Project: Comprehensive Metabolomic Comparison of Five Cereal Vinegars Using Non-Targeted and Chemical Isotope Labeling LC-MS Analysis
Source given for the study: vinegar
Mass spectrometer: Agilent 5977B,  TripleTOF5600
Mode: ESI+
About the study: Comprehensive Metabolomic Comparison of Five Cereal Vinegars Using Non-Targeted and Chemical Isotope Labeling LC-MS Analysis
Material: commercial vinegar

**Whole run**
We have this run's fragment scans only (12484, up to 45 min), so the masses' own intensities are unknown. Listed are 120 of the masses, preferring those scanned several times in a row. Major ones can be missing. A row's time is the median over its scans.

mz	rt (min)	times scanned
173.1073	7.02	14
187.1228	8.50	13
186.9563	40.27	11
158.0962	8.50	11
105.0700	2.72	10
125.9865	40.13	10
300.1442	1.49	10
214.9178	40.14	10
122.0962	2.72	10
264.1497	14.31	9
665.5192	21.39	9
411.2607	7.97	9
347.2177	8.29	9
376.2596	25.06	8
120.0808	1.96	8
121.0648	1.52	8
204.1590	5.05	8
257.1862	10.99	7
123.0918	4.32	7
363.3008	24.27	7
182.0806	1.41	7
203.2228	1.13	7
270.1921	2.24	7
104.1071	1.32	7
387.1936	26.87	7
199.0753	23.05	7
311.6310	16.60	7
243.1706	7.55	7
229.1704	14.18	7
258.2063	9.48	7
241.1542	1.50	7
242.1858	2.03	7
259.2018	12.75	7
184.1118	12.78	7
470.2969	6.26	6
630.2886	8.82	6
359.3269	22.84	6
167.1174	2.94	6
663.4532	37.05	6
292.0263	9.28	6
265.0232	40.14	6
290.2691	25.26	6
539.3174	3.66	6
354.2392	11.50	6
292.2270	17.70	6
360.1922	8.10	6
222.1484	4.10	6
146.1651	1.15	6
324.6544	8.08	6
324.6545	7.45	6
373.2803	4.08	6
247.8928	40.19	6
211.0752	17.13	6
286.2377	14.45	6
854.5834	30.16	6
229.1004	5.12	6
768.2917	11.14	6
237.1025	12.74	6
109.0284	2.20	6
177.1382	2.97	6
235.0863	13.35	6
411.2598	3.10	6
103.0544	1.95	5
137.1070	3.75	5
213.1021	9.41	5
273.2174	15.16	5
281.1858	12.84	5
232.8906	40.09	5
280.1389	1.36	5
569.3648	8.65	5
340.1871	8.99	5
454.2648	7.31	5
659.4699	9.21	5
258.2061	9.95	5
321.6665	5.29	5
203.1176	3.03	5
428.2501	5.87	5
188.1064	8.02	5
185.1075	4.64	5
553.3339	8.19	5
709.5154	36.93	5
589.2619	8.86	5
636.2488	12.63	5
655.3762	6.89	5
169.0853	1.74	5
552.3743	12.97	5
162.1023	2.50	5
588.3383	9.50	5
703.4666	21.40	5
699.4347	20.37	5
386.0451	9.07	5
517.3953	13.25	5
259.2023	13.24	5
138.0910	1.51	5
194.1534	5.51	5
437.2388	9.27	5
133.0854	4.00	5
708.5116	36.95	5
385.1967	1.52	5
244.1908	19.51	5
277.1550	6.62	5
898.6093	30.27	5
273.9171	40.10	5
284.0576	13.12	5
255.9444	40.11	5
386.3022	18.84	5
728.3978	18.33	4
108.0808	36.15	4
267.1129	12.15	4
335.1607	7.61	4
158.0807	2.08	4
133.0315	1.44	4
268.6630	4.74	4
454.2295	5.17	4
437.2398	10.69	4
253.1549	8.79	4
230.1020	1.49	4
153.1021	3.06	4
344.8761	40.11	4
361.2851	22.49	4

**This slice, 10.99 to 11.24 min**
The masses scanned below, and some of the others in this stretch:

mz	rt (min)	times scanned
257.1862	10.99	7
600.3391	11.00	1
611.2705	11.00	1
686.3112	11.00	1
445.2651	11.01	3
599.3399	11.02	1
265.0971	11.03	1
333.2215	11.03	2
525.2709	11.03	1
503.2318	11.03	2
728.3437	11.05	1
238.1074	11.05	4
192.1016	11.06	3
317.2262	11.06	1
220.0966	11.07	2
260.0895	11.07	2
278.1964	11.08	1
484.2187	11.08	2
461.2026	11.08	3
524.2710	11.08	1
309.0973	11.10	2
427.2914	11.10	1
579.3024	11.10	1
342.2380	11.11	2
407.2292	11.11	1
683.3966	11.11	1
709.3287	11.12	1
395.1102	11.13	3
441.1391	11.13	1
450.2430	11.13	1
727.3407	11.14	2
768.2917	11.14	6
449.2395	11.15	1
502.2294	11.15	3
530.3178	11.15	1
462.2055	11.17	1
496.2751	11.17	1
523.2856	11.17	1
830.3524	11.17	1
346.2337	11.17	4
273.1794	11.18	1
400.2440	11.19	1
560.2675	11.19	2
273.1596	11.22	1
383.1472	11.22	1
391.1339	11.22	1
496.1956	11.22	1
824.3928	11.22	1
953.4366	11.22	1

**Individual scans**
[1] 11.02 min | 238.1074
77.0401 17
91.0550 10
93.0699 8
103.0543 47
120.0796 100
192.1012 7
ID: [M+H]+, C12H15NO4, CC(O)C(=O)NC(Cc1ccccc1)C(=O)O, N-lactoyl-phenylalanine [level 2]. Belongs to Carboxylic acids and derivatives.
Peak assignments:
  91.0550 C7H7+ benzyl/tropylium
  93.0699 C7H9+ (*Cc1ccccc1)
  103.0543 C8H7+
  120.0796 C8H10N+ phenylalanine immonium
  192.1012 C11H14NO2+ (CH2O2 lost)

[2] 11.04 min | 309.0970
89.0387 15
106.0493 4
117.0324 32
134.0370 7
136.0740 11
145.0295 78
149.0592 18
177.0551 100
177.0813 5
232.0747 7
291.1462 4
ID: C15H17O7+; most likely C15H16O7 as [M+H]+. No structure assigned. Likely class: Cinnamic acids and derivatives.
Peak assignments:
  89.0387 C7H5+
  117.0324 C8H5O+
  145.0295 C9H5O2+
  149.0592 C9H9O2+
  177.0551 C10H9O3+

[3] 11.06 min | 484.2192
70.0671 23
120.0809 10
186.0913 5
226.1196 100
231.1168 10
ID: The ion is C24H30N5O6+. This ion alone may not settle the call.
Peak assignments:
  120.0809 C8H10N+
  186.0913 C12H12NO+
  226.1196 C10H16N3O3+
  231.1168 C18H15+

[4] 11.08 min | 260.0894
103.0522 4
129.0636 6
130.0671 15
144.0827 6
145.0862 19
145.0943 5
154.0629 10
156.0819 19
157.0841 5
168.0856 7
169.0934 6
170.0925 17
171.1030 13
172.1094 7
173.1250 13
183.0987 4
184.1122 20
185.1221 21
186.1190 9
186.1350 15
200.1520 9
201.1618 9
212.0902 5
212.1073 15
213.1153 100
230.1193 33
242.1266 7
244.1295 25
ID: The ion is C12H15NNaO4+. This ion alone may not settle the call. Much of the strong signal is not assigned to this ion.

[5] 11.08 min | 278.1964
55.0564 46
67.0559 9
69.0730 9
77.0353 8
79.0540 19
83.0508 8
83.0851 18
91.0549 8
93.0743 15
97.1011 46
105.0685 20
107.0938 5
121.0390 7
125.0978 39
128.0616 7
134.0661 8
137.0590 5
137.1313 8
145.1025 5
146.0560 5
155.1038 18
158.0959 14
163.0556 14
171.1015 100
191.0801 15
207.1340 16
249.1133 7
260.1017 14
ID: Low-mass fragments fit 145.1025 C11H13+, 97.1011 C7H13+, 91.0549 C7H7+, 83.0851 C6H11+.

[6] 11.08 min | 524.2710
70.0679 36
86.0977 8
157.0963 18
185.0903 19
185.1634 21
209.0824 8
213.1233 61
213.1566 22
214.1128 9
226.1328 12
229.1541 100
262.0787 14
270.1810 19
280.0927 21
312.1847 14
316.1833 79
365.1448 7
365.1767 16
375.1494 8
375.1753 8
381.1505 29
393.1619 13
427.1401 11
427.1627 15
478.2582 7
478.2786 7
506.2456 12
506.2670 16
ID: Low-mass fragments fit 86.0977 C5H12N+.

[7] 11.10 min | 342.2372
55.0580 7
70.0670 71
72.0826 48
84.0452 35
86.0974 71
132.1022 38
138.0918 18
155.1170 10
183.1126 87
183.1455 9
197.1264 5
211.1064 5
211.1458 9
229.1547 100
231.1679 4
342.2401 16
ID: The ion is C17H32N3O4+.
Peak assignments:
  84.0452 C4H6NO+
  86.0974 C5H12N+
  132.1022 C6H14NO2+
  138.0918 C8H12NO+
  155.1170 C8H15N2O+
  183.1126 C9H15N2O2+
  211.1064 C10H15N2O3+
  211.1458 C11H19N2O2+
  229.1547 C11H21N2O3+
  342.2401 C17H32N3O4+ (precursor)

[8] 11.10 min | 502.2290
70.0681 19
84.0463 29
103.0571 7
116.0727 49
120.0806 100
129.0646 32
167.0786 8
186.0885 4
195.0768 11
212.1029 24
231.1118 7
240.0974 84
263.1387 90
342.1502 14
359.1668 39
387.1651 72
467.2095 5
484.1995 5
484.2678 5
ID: C24H32N5O7+; most likely C24H31N5O7 as [M+H]+. No structure assigned.
Peak assignments:
  120.0806 C8H10N+
  195.0768 C9H11N2O3+
  212.1029 C9H14N3O3+
  231.1118 C13H15N2O2+
  240.0974 C10H14N3O4+
  263.1387 C14H19N2O3+
  359.1668 C15H25N3O7+•
  387.1651 C19H23N4O5+
Ranked candidates for C24H31N5O7 [M+H]+:
  NC(=O)CCC(NC(=O)C1CCC(=O)N1)C(=O)NC(Cc1ccccc1)C(=O)N1CCCC1C(=O)O (in silico), p=17%
  not listed, p=83%

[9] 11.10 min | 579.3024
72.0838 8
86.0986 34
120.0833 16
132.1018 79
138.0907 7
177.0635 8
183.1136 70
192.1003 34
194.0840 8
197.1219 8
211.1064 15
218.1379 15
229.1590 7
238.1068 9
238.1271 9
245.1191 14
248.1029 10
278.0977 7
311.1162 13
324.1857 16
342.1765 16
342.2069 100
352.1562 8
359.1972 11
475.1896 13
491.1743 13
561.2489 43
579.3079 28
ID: The ion is C28H43N4O9+.
Peak assignments:
  132.1018 C6H14NO2+
  138.0907 C8H12NO+
  183.1136 C9H15N2O2+
  211.1064 C10H15N2O3+
  218.1379 C10H20NO4+
  229.1590 C16H21O+
  238.1068 C12H16NO4+
  245.1191 C15H17O3+
  248.1029 C12H14N3O3+
  342.1765 C13H28NO9+
  342.2069 C21H28NO3+
  359.1972 C20H27N2O4+
  579.3079 C28H43N4O9+ (precursor)

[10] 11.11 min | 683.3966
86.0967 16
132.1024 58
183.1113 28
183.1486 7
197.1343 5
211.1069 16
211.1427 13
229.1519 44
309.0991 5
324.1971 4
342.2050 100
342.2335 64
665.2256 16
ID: The ion is C32H55N6O10+.
Peak assignments:
  86.0967 C5H12N+
  132.1024 C6H14NO2+
  183.1113 C7H13N5O+•
  183.1486 C10H19N2O+
  211.1069 C10H15N2O3+
  324.1971 C21H26NO2+
  342.2335 C12H32N5O6+

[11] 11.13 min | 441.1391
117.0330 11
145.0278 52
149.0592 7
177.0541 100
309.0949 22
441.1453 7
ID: C20H25O11+; most likely C20H26O12 as [M+H-H2O]+. No structure assigned. Likely class: Cinnamic acids and derivatives.
Peak assignments:
  117.0330 C8H5O+
  145.0278 C9H5O2+
  149.0592 C9H9O2+
  177.0541 C10H9O3+
  309.0949 C15H17O7+
Ranked candidates for C20H26O12 [M+H-H2O]+:
  COc1cc(C=CC(=O)OCC2OC(OCC3OC(O)C(O)C3O)C(O)C2O)ccc1O, p=5%
  COc1cc(C=CC(=O)OCC2OC(OC3C(O)OCC(O)C3O)C(O)C2O)ccc1O, p=4%
  2'-(E)-Feruloyl-3-(arabinosylxylose), COc1cc(C=CC(=O)OC2C(OC3C(O)COC(O)C3O)OC(CO)C2O)ccc1O, p=4%
  not listed, p=87%

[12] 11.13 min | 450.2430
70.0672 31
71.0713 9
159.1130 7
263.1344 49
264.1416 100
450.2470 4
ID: C22H33N4O6+; most likely C22H32N4O6 as [M+H]+. No structure assigned. Likely class: Carboxylic acids and derivatives. What was isolated is the M+1 isotope of that ion.

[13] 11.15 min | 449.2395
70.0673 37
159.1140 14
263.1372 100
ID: C22H33N4O6+; most likely C22H32N4O6 as [M+H]+. No structure assigned. Likely class: Carboxylic acids and derivatives.
Peak assignments:
  159.1140 C7H15N2O2+
Ranked candidates for C22H32N4O6 [M+H]+:
  CC(C)C(NC(=O)C(N)CO)C(=O)N1CCCC1C(=O)NC(Cc1ccccc1)C(=O)O (in silico), p=21%
  not listed, p=79%

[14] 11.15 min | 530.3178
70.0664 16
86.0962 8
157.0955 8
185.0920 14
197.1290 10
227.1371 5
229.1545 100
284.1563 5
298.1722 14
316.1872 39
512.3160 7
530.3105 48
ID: Tentative composition C24H44N5O8+.
Peak assignments:
  70.0664 C4H8N+
  86.0962 C5H12N+
  185.0920 C8H13N2O3+
  197.1290 C10H17N2O2+
  229.1545 C11H21N2O3+
  284.1563 C8H22N5O6+
  298.1722 C9H24N5O6+
  316.1872 C14H26N3O5+

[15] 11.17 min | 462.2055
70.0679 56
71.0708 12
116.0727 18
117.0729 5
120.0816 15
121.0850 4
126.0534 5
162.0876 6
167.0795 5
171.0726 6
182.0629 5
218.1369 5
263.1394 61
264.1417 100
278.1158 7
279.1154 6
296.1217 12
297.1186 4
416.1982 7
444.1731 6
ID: C22H29N4O7+; most likely C22H28N4O7 as [M+H]+. No structure assigned. What was isolated is the M+1 isotope of that ion.

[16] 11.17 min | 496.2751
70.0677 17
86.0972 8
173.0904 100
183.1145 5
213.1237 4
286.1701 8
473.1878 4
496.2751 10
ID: Tentative composition C23H38N5O7+. This spectrum alone may not be enough to confirm it.
Peak assignments:
  86.0972 C5H12N+
  213.1237 C10H17N2O3+
  286.1701 C8H24N5O6+
  496.2751 C23H38N5O7+ (precursor)

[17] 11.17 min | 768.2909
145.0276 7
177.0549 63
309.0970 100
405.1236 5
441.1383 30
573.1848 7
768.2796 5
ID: C32H50NO20+; most likely C32H46O20 as [M+NH4]+. No structure assigned. Likely class: Cinnamic acids and derivatives.
Peak assignments:
  145.0276 C9H5O2+
  177.0549 C10H9O3+
  309.0970 C15H17O7+
  405.1236 C13H25O14+
  441.1383 C20H25O11+

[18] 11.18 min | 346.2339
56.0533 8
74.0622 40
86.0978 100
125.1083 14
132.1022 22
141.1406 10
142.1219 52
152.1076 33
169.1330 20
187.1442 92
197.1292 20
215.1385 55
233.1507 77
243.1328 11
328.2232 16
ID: The ion is C16H32N3O5+. Likely class: Polypeptides.
Peak assignments:
  125.1083 C7H13N2+
  132.1022 C6H14NO2+
  142.1219 C8H16NO+
  152.1076 C9H14NO+
  169.1330 C9H17N2O+
  187.1442 C9H19N2O2+
  197.1292 C10H17N2O2+
  215.1385 C10H19N2O3+
  233.1507 C10H21N2O4+
  243.1328 C11H19N2O4+
  328.2232 C16H30N3O4+ (H2O lost)

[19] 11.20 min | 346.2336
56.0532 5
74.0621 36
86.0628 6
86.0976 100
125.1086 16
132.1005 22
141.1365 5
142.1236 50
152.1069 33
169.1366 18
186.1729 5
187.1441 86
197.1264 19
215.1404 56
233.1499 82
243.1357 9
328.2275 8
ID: C16H32N3O5+; most likely C16H31N3O5 as [M+H]+. No structure assigned. Likely class: Polypeptides.
Peak assignments:
  86.0976 C5H12N+
  125.1086 C7H13N2+
  142.1236 C8H16NO+
  152.1069 C9H14NO+
  187.1441 C9H19N2O2+
  215.1404 C10H19N2O3+
  233.1499 C10H21N2O4+
  243.1357 C11H19N2O4+
Ranked candidates for C16H31N3O5 [M+H]+:
  Thr-Ile-Ile, CCC(C)C(NC(=O)C(NC(=O)C(N)C(C)O)C(C)CC)C(=O)O, p=13%
  Thr-Ile-Leu, CCC(C)C(NC(=O)C(N)C(C)O)C(=O)NC(CC(C)C)C(=O)O, p=7%
  Thr-Leu-Ile, CCC(C)C(NC(=O)C(CC(C)C)NC(=O)C(N)C(C)O)C(=O)O, p=5%
  not listed, p=75%

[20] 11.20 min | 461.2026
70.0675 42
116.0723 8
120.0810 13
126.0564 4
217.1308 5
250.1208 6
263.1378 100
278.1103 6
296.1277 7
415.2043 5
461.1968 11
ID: C22H29N4O7+; most likely C22H28N4O7 as [M+H]+. No structure assigned.
Peak assignments:
  120.0810 C8H10N+
  263.1378 C14H19N2O3+
  296.1277 C18H18NO3+

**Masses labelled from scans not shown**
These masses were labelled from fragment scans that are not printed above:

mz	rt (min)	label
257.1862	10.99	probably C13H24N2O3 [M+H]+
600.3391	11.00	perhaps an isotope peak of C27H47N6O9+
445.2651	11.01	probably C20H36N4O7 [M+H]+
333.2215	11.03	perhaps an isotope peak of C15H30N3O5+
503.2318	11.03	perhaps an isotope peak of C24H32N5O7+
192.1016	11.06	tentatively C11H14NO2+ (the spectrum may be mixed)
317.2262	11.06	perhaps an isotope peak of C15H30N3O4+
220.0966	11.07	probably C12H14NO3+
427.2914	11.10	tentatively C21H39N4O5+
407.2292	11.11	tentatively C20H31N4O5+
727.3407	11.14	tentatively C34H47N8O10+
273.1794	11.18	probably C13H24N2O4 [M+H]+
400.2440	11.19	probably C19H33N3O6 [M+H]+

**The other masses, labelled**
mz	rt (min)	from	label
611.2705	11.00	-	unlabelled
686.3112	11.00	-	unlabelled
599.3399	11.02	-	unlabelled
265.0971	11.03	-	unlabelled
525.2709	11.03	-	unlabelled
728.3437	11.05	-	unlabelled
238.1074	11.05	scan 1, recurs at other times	putatively N-lactoyl-phenylalanine, C12H15NO4 [M+H]+ (perhaps background, or a peak's tail)
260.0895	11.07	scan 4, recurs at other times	probably C12H15NNaO4+ (the spectrum may be mixed) (perhaps background, or a peak's tail)
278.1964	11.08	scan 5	unlabelled
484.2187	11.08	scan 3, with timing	probably [M+H-H2O]+ of the molecule that gives 502.2294 (C24H31N5O7)
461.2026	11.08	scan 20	probably C22H28N4O7 [M+H]+
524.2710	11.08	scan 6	unlabelled
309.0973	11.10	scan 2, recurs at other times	probably C15H16O7 [M+H]+ (perhaps background, or a peak's tail)
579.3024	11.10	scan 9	C28H43N4O9+
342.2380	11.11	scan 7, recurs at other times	C17H32N3O4+ (perhaps background, or a peak's tail)
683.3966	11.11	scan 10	C32H55N6O10+
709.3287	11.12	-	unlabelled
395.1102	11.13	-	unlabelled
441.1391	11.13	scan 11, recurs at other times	probably C20H26O12 [M+H-H2O]+ (perhaps background, or a peak's tail)
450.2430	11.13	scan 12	perhaps an isotope peak of C22H33N4O6+
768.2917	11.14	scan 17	probably C32H46O20 [M+NH4]+
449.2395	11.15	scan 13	probably C22H32N4O6 [M+H]+
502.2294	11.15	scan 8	probably C24H31N5O7 [M+H]+
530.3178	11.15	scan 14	tentatively C24H44N5O8+
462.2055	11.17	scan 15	perhaps an isotope peak of C22H29N4O7+
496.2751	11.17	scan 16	tentatively C23H38N5O7+
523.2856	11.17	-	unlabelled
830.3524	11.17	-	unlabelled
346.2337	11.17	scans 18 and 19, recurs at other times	probably C16H31N3O5 [M+H]+ (perhaps background, or a peak's tail)
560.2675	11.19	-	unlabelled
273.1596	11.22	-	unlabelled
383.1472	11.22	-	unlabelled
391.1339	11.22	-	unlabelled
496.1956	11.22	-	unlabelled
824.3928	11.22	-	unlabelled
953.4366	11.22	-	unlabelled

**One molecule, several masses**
- At 11.15 min, 2 masses probably come from one molecule, C24H31N5O7: 502.2294 [M+H]+ and 484.2187 [M+H-H2O]+.